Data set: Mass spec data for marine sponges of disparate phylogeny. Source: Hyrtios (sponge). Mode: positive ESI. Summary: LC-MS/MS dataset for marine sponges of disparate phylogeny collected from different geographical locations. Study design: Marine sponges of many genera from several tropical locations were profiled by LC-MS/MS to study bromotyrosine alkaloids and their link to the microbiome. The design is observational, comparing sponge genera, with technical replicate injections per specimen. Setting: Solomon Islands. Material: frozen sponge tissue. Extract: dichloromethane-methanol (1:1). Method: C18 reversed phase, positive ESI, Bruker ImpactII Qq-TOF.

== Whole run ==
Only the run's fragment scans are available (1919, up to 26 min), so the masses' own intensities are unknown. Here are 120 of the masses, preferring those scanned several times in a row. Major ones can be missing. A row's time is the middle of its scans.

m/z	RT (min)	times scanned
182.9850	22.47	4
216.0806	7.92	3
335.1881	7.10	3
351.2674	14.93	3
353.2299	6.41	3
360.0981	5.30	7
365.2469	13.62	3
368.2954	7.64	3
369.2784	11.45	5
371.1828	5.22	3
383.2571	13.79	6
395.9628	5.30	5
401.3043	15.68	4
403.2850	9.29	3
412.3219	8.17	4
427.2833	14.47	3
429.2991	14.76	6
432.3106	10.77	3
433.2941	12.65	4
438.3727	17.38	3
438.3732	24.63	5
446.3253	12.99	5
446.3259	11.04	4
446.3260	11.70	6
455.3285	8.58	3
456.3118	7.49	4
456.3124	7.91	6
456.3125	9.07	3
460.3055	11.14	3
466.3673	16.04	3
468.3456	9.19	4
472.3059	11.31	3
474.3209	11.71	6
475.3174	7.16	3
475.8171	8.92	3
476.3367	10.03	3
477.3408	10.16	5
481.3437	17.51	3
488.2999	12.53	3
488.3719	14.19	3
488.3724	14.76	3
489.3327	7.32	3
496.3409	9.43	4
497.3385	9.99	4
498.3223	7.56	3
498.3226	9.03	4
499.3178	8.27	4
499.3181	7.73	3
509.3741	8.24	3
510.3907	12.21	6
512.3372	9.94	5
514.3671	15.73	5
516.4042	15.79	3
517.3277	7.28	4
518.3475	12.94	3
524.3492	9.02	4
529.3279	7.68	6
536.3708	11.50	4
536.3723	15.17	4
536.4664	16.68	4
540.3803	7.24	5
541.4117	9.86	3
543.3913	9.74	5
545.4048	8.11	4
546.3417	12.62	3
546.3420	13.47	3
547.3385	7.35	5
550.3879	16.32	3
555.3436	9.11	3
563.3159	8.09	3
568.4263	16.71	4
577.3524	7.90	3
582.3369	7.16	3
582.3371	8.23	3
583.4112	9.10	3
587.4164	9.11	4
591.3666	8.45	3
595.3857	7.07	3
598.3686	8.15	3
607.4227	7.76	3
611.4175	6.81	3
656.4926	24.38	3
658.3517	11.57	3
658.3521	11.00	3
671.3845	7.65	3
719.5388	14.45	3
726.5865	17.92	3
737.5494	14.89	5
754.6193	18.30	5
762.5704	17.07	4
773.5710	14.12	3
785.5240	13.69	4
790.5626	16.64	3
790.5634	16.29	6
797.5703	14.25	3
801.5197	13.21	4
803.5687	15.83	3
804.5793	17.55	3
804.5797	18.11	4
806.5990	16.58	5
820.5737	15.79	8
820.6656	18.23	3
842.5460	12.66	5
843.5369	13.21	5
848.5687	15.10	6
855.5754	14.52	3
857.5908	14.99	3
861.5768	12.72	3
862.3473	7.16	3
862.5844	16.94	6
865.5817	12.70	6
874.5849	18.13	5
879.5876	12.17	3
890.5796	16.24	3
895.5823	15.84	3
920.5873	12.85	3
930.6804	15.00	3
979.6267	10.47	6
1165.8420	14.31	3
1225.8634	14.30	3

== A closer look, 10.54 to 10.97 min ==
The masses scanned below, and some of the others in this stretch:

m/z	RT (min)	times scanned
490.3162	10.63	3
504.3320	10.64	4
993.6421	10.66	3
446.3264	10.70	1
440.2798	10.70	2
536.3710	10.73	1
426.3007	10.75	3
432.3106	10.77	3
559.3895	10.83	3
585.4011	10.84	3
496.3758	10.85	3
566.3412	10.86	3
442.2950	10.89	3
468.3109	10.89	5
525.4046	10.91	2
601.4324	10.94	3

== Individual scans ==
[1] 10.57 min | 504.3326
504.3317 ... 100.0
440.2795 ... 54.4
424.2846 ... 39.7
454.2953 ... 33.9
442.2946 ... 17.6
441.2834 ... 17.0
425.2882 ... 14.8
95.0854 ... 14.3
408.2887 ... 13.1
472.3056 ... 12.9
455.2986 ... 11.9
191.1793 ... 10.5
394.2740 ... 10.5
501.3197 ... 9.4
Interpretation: Ion C29H46NO6+, likely [M+H]+ of C29H45NO6; structure open. This scan alone may not settle the call. (p = 0.91).
Assigned peaks: 504.3317 = precursor | 472.3056 = C28H42NO5+ (CH4O lost) | 454.2953 = C28H40NO4+ | 442.2946 = C27H40NO4+ (C2H6O2 lost) | 440.2795 = C27H38NO4+ | 424.2846 = C27H38NO3+ | 408.2887 = C27H38NO2+ | 394.2740 = C26H36NO2+ | 95.0854 = C7H11+

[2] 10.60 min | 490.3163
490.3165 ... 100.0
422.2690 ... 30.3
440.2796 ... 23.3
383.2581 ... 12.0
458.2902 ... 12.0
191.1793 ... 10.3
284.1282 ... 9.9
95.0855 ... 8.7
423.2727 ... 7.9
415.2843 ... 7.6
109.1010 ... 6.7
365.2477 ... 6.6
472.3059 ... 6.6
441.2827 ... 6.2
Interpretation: Ion formula C28H44NO6+; adduct and structure open. (p = 0.98).
Assigned peaks: 490.3165 = precursor | 472.3059 = C28H42NO5+ (H2O lost) | 458.2902 = C27H40NO5+ (CH4O lost) | 440.2796 = C27H38NO4+ | 422.2690 = C27H36NO3+ | 415.2843 = C26H39O4+ (C2H5NO2 lost) | 383.2581 = C25H35O3+ | 365.2477 = C25H33O2+ | 109.1010 = C8H13+ | 95.0855 = C7H11+

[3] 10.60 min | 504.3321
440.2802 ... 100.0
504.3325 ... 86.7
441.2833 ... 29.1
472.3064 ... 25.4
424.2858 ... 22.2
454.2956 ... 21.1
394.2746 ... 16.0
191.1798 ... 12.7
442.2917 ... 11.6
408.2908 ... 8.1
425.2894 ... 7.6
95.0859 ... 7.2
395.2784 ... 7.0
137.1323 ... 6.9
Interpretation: Ion formula C29H46NO6+; adduct and structure open. (p = 0.98).
Assigned peaks: 504.3325 = precursor | 472.3064 = C28H42NO5+ (CH4O lost) | 454.2956 = C28H40NO4+ | 442.2917 = C27H40NO4+ (C2H6O2 lost) | 440.2802 = C27H38NO4+ | 424.2858 = C27H38NO3+ | 408.2908 = C27H38NO2+ | 394.2746 = C26H36NO2+ | 137.1323 = C10H17+ | 95.0859 = C7H11+

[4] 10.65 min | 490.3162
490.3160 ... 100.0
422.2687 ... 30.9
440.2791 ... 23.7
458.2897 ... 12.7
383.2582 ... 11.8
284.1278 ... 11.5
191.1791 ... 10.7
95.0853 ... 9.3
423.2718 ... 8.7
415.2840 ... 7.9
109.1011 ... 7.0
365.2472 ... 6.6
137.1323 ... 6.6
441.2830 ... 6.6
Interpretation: Ion C28H44NO6+, likely [M+H]+ of C28H43NO6; structure open. (p = 0.80).
Assigned peaks: 490.3160 = precursor | 458.2897 = C27H40NO5+ (CH4O lost) | 440.2791 = C27H38NO4+ | 422.2687 = C27H36NO3+ | 415.2840 = C26H39O4+ (C2H5NO2 lost) | 383.2582 = C25H35O3+ | 365.2472 = C25H33O2+ | 137.1323 = C10H17+ | 109.1011 = C8H13+ | 95.0853 = C7H11+

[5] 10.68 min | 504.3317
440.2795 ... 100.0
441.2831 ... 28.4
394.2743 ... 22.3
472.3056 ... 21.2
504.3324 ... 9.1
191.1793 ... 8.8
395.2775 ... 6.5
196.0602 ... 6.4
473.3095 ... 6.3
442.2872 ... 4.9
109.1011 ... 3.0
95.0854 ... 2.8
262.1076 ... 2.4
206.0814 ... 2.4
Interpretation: Ion C29H46NO6+, likely [M+H]+ of C29H45NO6; structure open. (p = 0.98).
Assigned peaks: 504.3324 = precursor | 472.3056 = C28H42NO5+ (CH4O lost) | 440.2795 = C27H38NO4+ | 394.2743 = C26H36NO2+ | 196.0602 = C9H10NO4+

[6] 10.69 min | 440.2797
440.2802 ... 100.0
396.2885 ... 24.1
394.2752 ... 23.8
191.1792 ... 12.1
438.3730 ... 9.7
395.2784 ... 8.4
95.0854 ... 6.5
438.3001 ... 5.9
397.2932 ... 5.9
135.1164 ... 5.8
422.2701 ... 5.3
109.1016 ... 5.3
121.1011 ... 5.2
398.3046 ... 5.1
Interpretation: Best ion formula, uncertain: C27H38NO4+. (p = 0.58).
Assigned peaks: 440.2802 = precursor | 422.2701 = C27H36NO3+ (H2O lost) | 396.2885 = C26H38NO2+ (CO2 lost) | 394.2752 = C26H36NO2+ (CH2O2 lost) | 135.1164 = C10H15+ | 121.1011 = C9H13+ | 109.1016 = C8H13+ | 95.0854 = C7H11+

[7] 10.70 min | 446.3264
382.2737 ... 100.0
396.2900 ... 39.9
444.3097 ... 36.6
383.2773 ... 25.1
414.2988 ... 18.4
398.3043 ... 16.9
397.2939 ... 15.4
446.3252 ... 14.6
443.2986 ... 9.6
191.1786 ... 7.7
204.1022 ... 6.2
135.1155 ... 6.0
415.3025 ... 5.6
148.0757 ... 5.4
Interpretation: Ion formula C27H44NO4+; adduct and structure open. (p = 0.97).
Assigned peaks: 446.3252 = precursor | 414.2988 = C26H40NO3+ (CH4O lost) | 398.3043 = C26H40NO2+ (CH4O2 lost) | 396.2900 = C26H38NO2+ | 382.2737 = C25H36NO2+ | 204.1022 = C12H14NO2+ | 148.0757 = C9H10NO+

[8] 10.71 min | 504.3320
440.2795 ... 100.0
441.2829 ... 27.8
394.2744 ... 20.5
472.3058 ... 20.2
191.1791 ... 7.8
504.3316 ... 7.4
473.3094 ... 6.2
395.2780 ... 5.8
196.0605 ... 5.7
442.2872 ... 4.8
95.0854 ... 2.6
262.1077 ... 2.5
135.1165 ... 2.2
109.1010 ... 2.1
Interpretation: Ion C29H46NO6+, likely [M+H]+ of C29H45NO6; structure open. (p = 0.98).
Assigned peaks: 504.3316 = precursor | 472.3058 = C28H42NO5+ (CH4O lost) | 440.2795 = C27H38NO4+ | 394.2744 = C26H36NO2+ | 196.0605 = C9H10NO4+

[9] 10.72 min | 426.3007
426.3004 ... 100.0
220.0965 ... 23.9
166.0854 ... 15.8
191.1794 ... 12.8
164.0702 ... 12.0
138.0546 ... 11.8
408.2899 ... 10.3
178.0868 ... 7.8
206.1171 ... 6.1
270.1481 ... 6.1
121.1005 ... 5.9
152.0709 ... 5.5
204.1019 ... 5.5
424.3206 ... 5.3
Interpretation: Ion C27H40NO3+, likely [M+H]+ of C27H39NO3; structure open. (p = 0.79).
Assigned peaks: 426.3004 = precursor | 408.2899 = C27H38NO2+ (H2O lost) | 270.1481 = C17H20NO2+ | 220.0965 = C12H14NO3+ | 206.1171 = C12H16NO2+ | 204.1019 = C12H14NO2+ | 178.0868 = C10H12NO2+ | 166.0854 = C9H12NO2+ | 164.0702 = C9H10NO2+ | 152.0709 = C8H10NO2+ | 138.0546 = C7H8NO2+ | 121.1005 = C9H13+

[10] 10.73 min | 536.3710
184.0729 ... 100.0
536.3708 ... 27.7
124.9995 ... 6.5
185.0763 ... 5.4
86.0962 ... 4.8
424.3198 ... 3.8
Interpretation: Ion C27H55NO7P+, likely [M+H]+ of C27H54NO7P; structure open. (p = 0.96). Class: Glycerophospholipids.
Assigned peaks: 536.3708 = precursor | 184.0729 = C5H15NO4P+ | 124.9995 = C2H6O4P+ | 86.0962 = C5H12N+

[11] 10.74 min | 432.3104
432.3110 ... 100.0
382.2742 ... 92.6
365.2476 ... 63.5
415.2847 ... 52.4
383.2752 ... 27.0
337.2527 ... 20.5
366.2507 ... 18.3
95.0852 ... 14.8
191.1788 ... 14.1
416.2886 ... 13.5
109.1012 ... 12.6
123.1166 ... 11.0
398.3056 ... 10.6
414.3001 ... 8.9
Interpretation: Ion formula C26H42NO4+; adduct and structure open. (p = 1.00).
Assigned peaks: 432.3110 = precursor | 415.2847 = C26H39O4+ (NH3 lost) | 414.3001 = C26H40NO3+ (H2O lost) | 382.2742 = C25H36NO2+ | 365.2476 = C25H33O2+ | 337.2527 = C24H33O+ | 123.1166 = C9H15+ | 109.1012 = C8H13+ | 95.0852 = C7H11+

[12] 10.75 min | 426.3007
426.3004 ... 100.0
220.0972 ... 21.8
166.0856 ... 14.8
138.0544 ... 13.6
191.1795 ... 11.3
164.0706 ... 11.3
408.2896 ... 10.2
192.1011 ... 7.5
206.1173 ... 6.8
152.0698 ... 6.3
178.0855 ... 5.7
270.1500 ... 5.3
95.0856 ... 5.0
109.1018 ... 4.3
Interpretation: Ion C27H40NO3+, likely [M+H]+ of C27H39NO3; structure open. (p = 0.80).
Assigned peaks: 426.3004 = precursor | 408.2896 = C27H38NO2+ (H2O lost) | 220.0972 = C12H14NO3+ | 206.1173 = C12H16NO2+ | 192.1011 = C11H14NO2+ | 178.0855 = C10H12NO2+ | 166.0856 = C9H12NO2+ | 164.0706 = C9H10NO2+ | 152.0698 = C8H10NO2+ | 138.0544 = C7H8NO2+ | 109.1018 = C8H13+ | 95.0856 = C7H11+

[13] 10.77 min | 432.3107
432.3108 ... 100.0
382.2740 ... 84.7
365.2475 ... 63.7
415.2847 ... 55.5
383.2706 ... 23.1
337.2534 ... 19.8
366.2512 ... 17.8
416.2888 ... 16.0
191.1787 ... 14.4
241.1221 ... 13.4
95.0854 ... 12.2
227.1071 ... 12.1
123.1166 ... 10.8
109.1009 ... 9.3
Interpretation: Ion formula C26H42NO4+; adduct and structure open. (p = 1.00).
Assigned peaks: 432.3108 = precursor | 415.2847 = C26H39O4+ (NH3 lost) | 382.2740 = C25H36NO2+ | 365.2475 = C25H33O2+ | 337.2534 = C24H33O+ | 227.1071 = C15H15O2+ | 123.1166 = C9H15+ | 109.1009 = C8H13+ | 95.0854 = C7H11+

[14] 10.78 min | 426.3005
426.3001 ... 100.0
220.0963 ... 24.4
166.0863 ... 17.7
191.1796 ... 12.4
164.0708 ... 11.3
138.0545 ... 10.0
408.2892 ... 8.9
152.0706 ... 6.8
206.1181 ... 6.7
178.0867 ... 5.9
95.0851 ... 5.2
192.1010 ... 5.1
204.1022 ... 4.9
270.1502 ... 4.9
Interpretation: Ion formula C27H40NO3+; adduct and structure open. (p = 0.99).
Assigned peaks: 426.3001 = precursor | 408.2892 = C27H38NO2+ (H2O lost) | 220.0963 = C12H14NO3+ | 206.1181 = C12H16NO2+ | 204.1022 = C12H14NO2+ | 192.1010 = C11H14NO2+ | 178.0867 = C10H12NO2+ | 166.0863 = C9H12NO2+ | 164.0708 = C9H10NO2+ | 152.0706 = C8H10NO2+ | 138.0545 = C7H8NO2+ | 95.0851 = C7H11+

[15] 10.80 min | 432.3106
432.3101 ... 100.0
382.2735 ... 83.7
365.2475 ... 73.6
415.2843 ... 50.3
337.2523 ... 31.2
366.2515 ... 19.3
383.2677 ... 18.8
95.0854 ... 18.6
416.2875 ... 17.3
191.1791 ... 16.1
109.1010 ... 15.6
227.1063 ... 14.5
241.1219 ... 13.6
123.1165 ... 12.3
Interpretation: Ion formula C26H42NO4+; adduct and structure open. (p = 1.00).
Assigned peaks: 432.3101 = precursor | 415.2843 = C26H39O4+ (NH3 lost) | 382.2735 = C25H36NO2+ | 365.2475 = C25H33O2+ | 337.2523 = C24H33O+ | 227.1063 = C15H15O2+ | 123.1165 = C9H15+ | 109.1010 = C8H13+ | 95.0854 = C7H11+

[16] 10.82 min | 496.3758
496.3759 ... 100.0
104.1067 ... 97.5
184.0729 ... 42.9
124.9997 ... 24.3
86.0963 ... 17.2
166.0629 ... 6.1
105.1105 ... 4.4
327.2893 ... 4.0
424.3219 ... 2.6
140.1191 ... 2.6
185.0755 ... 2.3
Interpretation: Likely the lipid LPC O-17:0 (C25H54NO6P, [M+H]+). (p = 0.79).
Assigned peaks: 496.3759 = precursor | 327.2893 = C20H39O3+ | 184.0729 = C5H15NO4P+ | 166.0629 = C5H13NO3P+ | 124.9997 = C2H6O4P+ | 104.1067 = C5H14NO+ | 86.0963 = C5H12N+

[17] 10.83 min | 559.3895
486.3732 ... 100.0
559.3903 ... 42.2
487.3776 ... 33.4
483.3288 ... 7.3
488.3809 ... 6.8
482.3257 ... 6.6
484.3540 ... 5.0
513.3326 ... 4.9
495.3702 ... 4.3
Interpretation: Candidate ion formulas, none certain: C36H51N2O3+, score 0.26.

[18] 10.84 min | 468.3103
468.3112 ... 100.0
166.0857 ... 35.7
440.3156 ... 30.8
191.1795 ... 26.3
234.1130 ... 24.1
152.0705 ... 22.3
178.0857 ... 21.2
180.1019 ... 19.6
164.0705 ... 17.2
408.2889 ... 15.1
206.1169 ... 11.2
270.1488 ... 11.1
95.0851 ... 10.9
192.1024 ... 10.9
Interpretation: Ion formula C29H42NO4+; adduct and structure open. (p = 0.97).
Assigned peaks: 468.3112 = precursor | 440.3156 = C28H42NO3+ (CO lost) | 408.2889 = C27H38NO2+ (C2H4O2 lost) | 270.1488 = C17H20NO2+ | 234.1130 = C13H16NO3+ | 206.1169 = C12H16NO2+ | 192.1024 = C11H14NO2+ | 180.1019 = C10H14NO2+ | 178.0857 = C10H12NO2+ | 166.0857 = C9H12NO2+ | 164.0705 = C9H10NO2+ | 152.0705 = C8H10NO2+ | 95.0851 = C7H11+

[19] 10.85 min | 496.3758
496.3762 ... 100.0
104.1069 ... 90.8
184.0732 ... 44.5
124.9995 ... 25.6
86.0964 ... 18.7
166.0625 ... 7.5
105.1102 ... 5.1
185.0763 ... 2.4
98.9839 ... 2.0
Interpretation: Likely the lipid LPC O-17:0 (C25H54NO6P, [M+H]+). (p = 0.79).
Assigned peaks: 496.3762 = precursor | 184.0732 = C5H15NO4P+ | 166.0625 = C5H13NO3P+ | 124.9995 = C2H6O4P+ | 104.1069 = C5H14NO+ | 86.0964 = C5H12N+

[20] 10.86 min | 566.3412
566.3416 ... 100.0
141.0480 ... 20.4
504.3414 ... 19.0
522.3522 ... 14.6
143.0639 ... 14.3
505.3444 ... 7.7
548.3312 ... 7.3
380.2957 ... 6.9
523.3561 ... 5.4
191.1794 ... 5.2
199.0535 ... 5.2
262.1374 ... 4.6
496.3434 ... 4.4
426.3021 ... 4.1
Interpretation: Neutral losses: H2O to 548.3312, CO2 to 522.3522.

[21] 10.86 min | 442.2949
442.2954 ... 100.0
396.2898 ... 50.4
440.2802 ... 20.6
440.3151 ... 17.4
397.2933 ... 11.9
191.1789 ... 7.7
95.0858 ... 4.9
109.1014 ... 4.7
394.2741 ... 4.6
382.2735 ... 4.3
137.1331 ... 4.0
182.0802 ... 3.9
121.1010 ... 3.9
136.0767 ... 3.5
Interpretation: Ion C27H40NO4+, likely [M+H]+ of C27H39NO4; structure open. (p = 0.94).
Assigned peaks: 442.2954 = precursor | 396.2898 = C26H38NO2+ (CH2O2 lost) | 394.2741 = C26H36NO2+ (CH4O2 lost) | 382.2735 = C25H36NO2+ (C2H4O2 lost) | 182.0802 = C9H12NO3+ | 137.1331 = C10H17+ | 121.1010 = C9H13+ | 109.1014 = C8H13+ | 95.0858 = C7H11+

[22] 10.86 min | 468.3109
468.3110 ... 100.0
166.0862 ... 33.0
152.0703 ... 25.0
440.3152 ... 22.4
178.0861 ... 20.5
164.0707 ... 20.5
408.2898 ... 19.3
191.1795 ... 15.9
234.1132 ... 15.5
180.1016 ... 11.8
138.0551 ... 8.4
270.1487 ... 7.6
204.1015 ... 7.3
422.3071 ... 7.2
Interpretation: Ion formula C29H42NO4+; adduct and structure open. (p = 0.98). Class: Prenol lipids.
Assigned peaks: 468.3110 = precursor | 440.3152 = C28H42NO3+ (CO lost) | 408.2898 = C27H38NO2+ (C2H4O2 lost) | 270.1487 = C17H20NO2+ | 234.1132 = C13H16NO3+ | 204.1015 = C12H14NO2+ | 180.1016 = C10H14NO2+ | 178.0861 = C10H12NO2+ | 166.0862 = C9H12NO2+ | 164.0707 = C9H10NO2+ | 152.0703 = C8H10NO2+ | 138.0551 = C7H8NO2+

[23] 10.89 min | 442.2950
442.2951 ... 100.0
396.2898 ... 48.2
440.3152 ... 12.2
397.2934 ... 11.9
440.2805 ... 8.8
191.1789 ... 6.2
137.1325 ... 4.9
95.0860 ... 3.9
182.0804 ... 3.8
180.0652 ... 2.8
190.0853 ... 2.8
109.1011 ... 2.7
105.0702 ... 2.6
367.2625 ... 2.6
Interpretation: Ion C27H40NO4+, likely [M+H]+ of C27H39NO4; structure open. (p = 0.93).
Assigned peaks: 442.2951 = precursor | 396.2898 = C26H38NO2+ (CH2O2 lost) | 367.2625 = C25H35O2+ (C2H5NO2 lost) | 190.0853 = C11H12NO2+ | 182.0804 = C9H12NO3+ | 180.0652 = C9H10NO3+ | 137.1325 = C10H17+ | 109.1011 = C8H13+ | 105.0702 = C8H9+ | 95.0860 = C7H11+

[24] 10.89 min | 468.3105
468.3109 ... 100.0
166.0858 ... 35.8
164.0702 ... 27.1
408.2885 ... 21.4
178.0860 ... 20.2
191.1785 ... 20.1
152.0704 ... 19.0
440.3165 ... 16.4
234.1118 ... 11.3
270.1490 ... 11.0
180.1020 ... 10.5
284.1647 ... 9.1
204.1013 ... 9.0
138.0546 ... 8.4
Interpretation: Ion formula C29H42NO4+; adduct and structure open. (p = 0.98). Class: Prenol lipids.
Assigned peaks: 468.3109 = precursor | 440.3165 = C28H42NO3+ (CO lost) | 408.2885 = C27H38NO2+ (C2H4O2 lost) | 284.1647 = C18H22NO2+ | 270.1490 = C17H20NO2+ | 234.1118 = C13H16NO3+ | 204.1013 = C12H14NO2+ | 180.1020 = C10H14NO2+ | 178.0860 = C10H12NO2+ | 166.0858 = C9H12NO2+ | 164.0702 = C9H10NO2+ | 152.0704 = C8H10NO2+ | 138.0546 = C7H8NO2+

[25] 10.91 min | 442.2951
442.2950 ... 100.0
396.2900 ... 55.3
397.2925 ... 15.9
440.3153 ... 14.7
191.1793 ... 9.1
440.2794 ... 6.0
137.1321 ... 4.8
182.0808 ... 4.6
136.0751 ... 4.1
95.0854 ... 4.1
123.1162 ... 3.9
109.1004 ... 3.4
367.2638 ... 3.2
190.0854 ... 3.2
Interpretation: Ion C27H40NO4+, likely [M+H]+ of C27H39NO4; structure open. (p = 0.93).
Assigned peaks: 442.2950 = precursor | 396.2900 = C26H38NO2+ (CH2O2 lost) | 367.2638 = C25H35O2+ (C2H5NO2 lost) | 190.0854 = C11H12NO2+ | 182.0808 = C9H12NO3+ | 137.1321 = C10H17+ | 136.0751 = C8H10NO+ | 123.1162 = C9H15+ | 109.1004 = C8H13+ | 95.0854 = C7H11+

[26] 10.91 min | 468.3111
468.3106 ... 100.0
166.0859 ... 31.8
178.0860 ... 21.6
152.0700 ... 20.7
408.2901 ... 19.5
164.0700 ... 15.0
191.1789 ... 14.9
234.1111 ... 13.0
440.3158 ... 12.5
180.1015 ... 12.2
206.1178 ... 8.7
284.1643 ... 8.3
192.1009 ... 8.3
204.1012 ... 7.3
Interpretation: Ion formula C29H42NO4+; adduct and structure open. (p = 0.98). Class: Prenol lipids.
Assigned peaks: 468.3106 = precursor | 440.3158 = C28H42NO3+ (CO lost) | 408.2901 = C27H38NO2+ (C2H4O2 lost) | 284.1643 = C18H22NO2+ | 234.1111 = C13H16NO3+ | 206.1178 = C12H16NO2+ | 204.1012 = C12H14NO2+ | 192.1009 = C11H14NO2+ | 180.1015 = C10H14NO2+ | 178.0860 = C10H12NO2+ | 166.0859 = C9H12NO2+ | 164.0700 = C9H10NO2+ | 152.0700 = C8H10NO2+

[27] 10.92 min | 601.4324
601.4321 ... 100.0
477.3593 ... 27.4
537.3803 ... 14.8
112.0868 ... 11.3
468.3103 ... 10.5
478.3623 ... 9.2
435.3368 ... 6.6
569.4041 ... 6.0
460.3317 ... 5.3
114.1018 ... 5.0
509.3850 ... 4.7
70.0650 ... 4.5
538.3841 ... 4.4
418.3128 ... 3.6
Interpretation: Neutral losses: CH4O to 569.4041. By mass alone: 114.1018 C5H12N3+, 70.0650 C4H8N+. Often a marker: 70.0650 (proline immonium); isomers are possible.

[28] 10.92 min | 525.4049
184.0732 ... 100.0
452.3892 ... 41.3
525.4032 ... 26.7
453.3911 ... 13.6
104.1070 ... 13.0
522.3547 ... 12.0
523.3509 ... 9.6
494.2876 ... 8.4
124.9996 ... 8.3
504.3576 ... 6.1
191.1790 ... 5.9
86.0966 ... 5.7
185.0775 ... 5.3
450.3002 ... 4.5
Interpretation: By mass alone: 104.1070 C5H14NO+, 86.0966 C5H12N+.

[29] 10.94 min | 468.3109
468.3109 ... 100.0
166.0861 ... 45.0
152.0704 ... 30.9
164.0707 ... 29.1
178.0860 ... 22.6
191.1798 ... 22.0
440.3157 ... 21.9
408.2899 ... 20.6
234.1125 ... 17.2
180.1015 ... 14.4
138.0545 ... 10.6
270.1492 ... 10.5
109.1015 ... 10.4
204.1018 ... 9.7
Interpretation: Ion formula C29H42NO4+; adduct and structure open. (p = 0.98). Class: Prenol lipids.
Assigned peaks: 468.3109 = precursor | 440.3157 = C28H42NO3+ (CO lost) | 408.2899 = C27H38NO2+ (C2H4O2 lost) | 270.1492 = C17H20NO2+ | 234.1125 = C13H16NO3+ | 204.1018 = C12H14NO2+ | 180.1015 = C10H14NO2+ | 178.0860 = C10H12NO2+ | 166.0861 = C9H12NO2+ | 164.0707 = C9H10NO2+ | 152.0704 = C8H10NO2+ | 138.0545 = C7H8NO2+ | 109.1015 = C8H13+

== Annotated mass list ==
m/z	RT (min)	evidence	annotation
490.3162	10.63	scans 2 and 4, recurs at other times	probably C28H43NO6 [M+H]+ (perhaps background, or a peak's tail)
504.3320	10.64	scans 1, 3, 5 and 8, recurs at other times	probably C29H45NO6 [M+H]+ (perhaps background, or a peak's tail)
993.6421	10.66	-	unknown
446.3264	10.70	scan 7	C27H44NO4+
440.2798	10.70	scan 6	tentatively C27H38NO4+
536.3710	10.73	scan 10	probably C27H54NO7P [M+H]+
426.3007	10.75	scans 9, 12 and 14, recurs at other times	probably C27H39NO3 [M+H]+ (perhaps background, or a peak's tail)
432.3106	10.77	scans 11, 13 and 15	C26H42NO4+
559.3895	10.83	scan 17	unknown
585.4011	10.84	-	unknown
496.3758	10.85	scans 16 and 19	likely LPC O-17:0, C25H54NO6P [M+H]+
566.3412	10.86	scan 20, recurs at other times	unknown (perhaps background, or a peak's tail)
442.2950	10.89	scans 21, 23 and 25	probably C27H39NO4 [M+H]+
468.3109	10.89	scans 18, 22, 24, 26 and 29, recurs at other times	C29H42NO4+ (perhaps background, or a peak's tail)
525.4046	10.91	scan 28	unknown
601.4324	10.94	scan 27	unknown